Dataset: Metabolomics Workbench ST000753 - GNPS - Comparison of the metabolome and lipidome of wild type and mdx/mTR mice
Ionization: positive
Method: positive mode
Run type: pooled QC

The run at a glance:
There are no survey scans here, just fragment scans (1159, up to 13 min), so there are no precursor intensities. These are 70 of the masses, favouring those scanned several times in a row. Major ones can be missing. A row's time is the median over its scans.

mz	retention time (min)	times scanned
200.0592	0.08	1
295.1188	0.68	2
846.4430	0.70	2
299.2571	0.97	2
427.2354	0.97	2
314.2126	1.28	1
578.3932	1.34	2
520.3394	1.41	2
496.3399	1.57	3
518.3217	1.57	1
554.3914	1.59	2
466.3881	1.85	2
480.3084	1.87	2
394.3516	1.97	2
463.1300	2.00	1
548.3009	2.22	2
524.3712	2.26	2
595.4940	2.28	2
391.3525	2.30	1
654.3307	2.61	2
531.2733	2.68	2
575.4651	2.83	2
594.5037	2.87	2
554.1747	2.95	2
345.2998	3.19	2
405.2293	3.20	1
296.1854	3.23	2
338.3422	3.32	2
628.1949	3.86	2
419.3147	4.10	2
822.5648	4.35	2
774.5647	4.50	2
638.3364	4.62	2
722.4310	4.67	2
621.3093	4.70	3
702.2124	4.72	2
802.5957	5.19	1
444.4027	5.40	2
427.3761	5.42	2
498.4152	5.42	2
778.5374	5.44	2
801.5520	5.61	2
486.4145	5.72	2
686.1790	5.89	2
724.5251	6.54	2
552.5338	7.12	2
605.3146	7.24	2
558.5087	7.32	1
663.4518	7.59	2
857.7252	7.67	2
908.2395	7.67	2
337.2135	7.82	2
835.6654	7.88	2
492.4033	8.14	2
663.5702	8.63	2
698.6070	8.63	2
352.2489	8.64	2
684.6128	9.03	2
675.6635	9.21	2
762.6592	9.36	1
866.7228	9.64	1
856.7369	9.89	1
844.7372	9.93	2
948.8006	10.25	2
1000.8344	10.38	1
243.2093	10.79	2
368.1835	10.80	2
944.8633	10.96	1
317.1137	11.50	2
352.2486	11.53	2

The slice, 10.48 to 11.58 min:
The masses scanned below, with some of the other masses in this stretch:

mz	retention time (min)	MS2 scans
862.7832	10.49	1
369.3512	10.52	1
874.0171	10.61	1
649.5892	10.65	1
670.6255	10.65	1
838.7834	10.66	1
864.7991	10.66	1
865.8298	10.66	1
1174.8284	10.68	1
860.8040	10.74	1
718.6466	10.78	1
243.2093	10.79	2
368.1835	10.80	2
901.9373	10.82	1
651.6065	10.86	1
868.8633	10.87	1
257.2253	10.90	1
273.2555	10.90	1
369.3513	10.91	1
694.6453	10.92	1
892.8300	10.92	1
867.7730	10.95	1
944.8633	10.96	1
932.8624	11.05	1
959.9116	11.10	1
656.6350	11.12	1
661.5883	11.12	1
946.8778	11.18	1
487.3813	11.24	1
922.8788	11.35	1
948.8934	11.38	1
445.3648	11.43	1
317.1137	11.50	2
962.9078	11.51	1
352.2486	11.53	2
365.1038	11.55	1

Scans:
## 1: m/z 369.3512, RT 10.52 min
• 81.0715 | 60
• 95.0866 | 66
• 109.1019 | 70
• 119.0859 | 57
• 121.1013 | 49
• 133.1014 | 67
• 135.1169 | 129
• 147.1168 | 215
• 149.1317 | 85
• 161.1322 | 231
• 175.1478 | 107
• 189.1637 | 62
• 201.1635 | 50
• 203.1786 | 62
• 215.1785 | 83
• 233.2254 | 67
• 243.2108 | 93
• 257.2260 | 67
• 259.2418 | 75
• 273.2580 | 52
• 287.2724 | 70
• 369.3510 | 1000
The ion is C27H45+. (p = 1.00). Class: Steroids and steroid derivatives.
Fragment ions:
369.3510: precursor
287.2724: C21H35+
273.2580: C20H33+
259.2418: C19H31+
257.2260: C19H29+
243.2108: C18H27+
233.2254: C17H29+
215.1785: C16H23+
203.1786: C15H23+
201.1635: C15H21+
189.1637: C14H21+
175.1478: C13H19+
161.1322: C12H17+
149.1317: C11H17+
147.1168: C11H15+
135.1169: C10H15+
133.1014: C10H13+
121.1013: C9H13+
119.0859: C9H11+
109.1019: C8H13+

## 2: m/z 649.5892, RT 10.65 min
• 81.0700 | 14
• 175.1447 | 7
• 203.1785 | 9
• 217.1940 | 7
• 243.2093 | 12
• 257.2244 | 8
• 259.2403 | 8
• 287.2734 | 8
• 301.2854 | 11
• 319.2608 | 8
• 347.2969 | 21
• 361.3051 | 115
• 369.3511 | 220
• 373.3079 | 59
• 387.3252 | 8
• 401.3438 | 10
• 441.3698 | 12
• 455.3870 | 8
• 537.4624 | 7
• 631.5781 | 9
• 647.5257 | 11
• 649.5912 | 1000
A weak lead: CE 18:2, C45H76O2, [M+H]+. (p = 0.56).
Fragment ions:
649.5912: precursor
631.5781: C45H75O+
441.3698: C30H49O2+
373.3079: C25H41O2+
369.3511: C27H45+
243.2093: C18H27+
203.1785: C15H23+
81.0700: C6H9+

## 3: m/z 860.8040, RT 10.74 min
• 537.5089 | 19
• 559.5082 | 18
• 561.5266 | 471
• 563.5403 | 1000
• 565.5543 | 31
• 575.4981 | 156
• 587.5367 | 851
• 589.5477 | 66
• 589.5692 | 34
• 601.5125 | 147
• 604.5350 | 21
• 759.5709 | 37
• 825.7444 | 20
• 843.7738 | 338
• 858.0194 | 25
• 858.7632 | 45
C55H106NO5+; most likely C55H102O5 as [M+NH4]+. No structure assigned. (p = 0.99). Class: Glycerolipids.
Fragment ions:
587.5367: C39H71O3+
563.5403: C37H71O3+
561.5266: C37H69O3+

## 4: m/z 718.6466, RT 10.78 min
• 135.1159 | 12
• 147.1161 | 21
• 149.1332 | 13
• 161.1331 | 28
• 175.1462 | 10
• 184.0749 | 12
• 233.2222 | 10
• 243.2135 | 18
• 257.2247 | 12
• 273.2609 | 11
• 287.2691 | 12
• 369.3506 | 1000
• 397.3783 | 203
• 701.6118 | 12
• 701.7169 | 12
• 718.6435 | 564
CE 22:4, C49H80O2, [M+NH4]+; cholesteryl ester by its class-specific fragments. Double-bond position and branching are not determined.
Fragment ions:
718.6435: precursor
369.3506: C27H45+

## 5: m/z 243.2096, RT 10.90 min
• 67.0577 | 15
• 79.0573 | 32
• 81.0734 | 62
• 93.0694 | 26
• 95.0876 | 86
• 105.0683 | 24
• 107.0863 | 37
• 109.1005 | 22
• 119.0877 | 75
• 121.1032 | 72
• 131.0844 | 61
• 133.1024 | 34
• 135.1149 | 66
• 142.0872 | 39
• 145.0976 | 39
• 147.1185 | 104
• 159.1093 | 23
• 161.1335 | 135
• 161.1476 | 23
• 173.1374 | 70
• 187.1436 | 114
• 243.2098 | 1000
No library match. No formula scored well. Low-mass fragments fit 109.1005 C8H13+, 107.0863 C8H11+, 93.0694 C7H9+.

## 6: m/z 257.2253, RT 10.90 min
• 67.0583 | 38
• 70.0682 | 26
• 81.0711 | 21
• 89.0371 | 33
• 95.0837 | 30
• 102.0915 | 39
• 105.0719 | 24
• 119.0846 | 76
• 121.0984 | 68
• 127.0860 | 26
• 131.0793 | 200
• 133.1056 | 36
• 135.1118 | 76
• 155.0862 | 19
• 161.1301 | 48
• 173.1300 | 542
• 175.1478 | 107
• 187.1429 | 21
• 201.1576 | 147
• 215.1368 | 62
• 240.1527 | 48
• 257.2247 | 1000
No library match. No formula scored well. Low-mass fragments fit 119.0846 C9H11+.

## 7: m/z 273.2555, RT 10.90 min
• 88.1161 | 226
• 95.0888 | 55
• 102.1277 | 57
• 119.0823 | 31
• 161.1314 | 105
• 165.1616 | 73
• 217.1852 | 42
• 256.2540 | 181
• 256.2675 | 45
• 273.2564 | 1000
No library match. No formula scored well. Low-mass fragments fit 161.1314 C12H17+, 102.1277 C6H16N+.

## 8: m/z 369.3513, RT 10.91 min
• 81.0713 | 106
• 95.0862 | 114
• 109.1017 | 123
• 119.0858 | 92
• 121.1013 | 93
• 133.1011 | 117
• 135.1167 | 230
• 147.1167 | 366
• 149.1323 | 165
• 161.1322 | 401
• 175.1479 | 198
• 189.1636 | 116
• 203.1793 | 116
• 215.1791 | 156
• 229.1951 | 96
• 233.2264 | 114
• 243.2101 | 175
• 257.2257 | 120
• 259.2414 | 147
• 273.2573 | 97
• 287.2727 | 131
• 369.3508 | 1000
The ion is C27H45+. (p = 1.00). Class: Steroids and steroid derivatives.
Fragment ions:
369.3508: precursor
287.2727: C21H35+
273.2573: C20H33+
259.2414: C19H31+
257.2257: C19H29+
243.2101: C18H27+
233.2264: C17H29+
229.1951: C17H25+
215.1791: C16H23+
203.1793: C15H23+
189.1636: C14H21+
175.1479: C13H19+
161.1322: C12H17+
149.1323: C11H17+
147.1167: C11H15+
135.1167: C10H15+
133.1011: C10H13+
121.1013: C9H13+
119.0858: C9H11+
109.1017: C8H13+
95.0862: C7H11+

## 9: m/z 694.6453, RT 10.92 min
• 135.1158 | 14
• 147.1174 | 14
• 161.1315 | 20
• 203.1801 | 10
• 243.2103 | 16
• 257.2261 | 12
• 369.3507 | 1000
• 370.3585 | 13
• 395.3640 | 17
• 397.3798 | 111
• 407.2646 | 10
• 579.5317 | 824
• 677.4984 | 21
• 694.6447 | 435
CE 20:2, C47H80O2, [M+NH4]+; cholesteryl ester by its class-specific fragments.
Fragment ions:
694.6447: precursor
369.3507: C27H45+

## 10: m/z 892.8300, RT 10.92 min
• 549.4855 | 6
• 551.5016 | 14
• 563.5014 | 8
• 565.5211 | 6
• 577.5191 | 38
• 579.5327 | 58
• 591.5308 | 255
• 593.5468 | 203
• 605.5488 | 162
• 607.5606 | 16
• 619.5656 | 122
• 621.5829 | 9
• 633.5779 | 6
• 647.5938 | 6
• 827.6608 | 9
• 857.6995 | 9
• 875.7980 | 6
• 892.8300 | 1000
Level 3: TG 53:1 | C56H106O6 | [M+NH4]+.
Fragment ions:
892.8300: precursor
619.5656: C40H75O4+
605.5488: C39H73O4+
593.5468: C38H73O4+
591.5308: C38H71O4+
579.5327: C37H71O4+
577.5191: C37H69O4+
551.5016: C35H67O4+

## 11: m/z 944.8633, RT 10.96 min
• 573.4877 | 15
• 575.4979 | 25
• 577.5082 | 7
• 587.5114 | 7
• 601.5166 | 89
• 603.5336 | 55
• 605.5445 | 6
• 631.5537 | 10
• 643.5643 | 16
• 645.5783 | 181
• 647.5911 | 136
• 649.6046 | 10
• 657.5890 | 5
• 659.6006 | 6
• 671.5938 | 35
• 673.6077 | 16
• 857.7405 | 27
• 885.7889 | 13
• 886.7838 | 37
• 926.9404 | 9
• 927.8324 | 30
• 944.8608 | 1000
The ion is C60H114NO6+. (p = 0.97). Class: Glycerolipids.
Fragment ions:
944.8608: precursor
927.8324: C60H111O6+
886.7838: C56H104NO6+
885.7889: C57H105O6+
671.5938: C44H79O4+
645.5783: C42H77O4+
643.5643: C42H75O4+
603.5336: C39H71O4+
601.5166: C39H69O4+
573.4877: C37H65O4+

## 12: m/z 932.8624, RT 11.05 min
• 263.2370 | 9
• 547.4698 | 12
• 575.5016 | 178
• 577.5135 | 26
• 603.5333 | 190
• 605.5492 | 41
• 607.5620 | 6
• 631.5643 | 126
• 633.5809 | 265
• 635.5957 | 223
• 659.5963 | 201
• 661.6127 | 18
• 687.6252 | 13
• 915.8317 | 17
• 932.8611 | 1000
Level 3: TG 56:2 | C59H110O6 | [M+NH4]+. Sum composition; the individual chains are not resolved.
Fragment ions:
932.8611: precursor
915.8317: C59H111O6+
687.6252: C45H83O4+
661.6127: C43H81O4+
659.5963: C43H79O4+
635.5957: C41H79O4+
633.5809: C41H77O4+
631.5643: C41H75O4+
605.5492: C39H73O4+
603.5333: C39H71O4+
575.5016: C37H67O4+
547.4698: C35H63O4+

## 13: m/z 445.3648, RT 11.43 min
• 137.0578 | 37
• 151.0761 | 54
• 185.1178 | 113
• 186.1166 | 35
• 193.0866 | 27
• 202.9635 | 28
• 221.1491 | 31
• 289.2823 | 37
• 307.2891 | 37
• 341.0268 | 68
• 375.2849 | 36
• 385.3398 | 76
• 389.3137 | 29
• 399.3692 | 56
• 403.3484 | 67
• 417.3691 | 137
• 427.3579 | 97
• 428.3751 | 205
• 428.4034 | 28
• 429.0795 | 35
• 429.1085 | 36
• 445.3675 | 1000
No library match. No formula scored well. Losses from the precursor: CO to 417.3691. Low-mass fragments fit 151.0761 C9H11O2+.

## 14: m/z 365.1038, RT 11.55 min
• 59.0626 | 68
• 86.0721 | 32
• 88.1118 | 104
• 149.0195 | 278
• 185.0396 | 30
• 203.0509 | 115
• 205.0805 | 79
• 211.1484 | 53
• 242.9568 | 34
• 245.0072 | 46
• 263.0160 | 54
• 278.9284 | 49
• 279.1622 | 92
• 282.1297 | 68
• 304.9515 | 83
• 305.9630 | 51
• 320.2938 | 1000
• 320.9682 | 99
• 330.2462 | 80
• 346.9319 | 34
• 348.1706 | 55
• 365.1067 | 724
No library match. No formula scored well. Losses from the precursor: C6H10O5 to 203.0509. Low-mass fragments fit 88.1118 C5H14N+.

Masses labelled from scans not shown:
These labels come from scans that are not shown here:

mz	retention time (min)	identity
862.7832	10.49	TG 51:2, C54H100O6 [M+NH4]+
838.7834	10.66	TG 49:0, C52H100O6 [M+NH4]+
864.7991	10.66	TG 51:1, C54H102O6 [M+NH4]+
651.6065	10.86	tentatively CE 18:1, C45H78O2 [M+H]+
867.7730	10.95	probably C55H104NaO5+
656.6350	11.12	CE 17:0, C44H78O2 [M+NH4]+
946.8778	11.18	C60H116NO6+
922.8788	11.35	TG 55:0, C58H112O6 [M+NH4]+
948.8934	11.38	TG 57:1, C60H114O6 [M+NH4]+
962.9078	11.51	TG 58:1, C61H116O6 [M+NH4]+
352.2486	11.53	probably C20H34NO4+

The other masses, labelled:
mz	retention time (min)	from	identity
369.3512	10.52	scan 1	C27H45+
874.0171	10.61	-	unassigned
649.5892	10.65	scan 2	tentatively CE 18:2, C45H76O2 [M+H]+
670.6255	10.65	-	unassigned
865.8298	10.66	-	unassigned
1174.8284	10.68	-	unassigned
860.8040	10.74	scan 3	probably C55H102O5 [M+NH4]+
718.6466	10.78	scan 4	CE 22:4, C49H80O2 [M+NH4]+
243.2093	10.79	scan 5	unassigned
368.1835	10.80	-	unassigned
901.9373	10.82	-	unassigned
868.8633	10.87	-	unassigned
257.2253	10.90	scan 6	unassigned
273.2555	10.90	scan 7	unassigned
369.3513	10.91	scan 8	C27H45+
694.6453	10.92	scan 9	CE 20:2, C47H80O2 [M+NH4]+
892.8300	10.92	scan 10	TG 53:1, C56H106O6 [M+NH4]+
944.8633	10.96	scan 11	C60H114NO6+
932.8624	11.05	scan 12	TG 56:2, C59H110O6 [M+NH4]+
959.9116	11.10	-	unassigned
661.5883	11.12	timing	probably [M+Na]+ of the molecule that gives 656.6350 (CE 17:0)
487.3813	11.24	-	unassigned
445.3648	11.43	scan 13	unassigned
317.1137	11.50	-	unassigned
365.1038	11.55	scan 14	unassigned

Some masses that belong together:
- At 11.12 min, 2 masses probably come from one molecule, CE 17:0 (C44H78O2): 656.6350 [M+NH4]+ and 661.5883 [M+Na]+.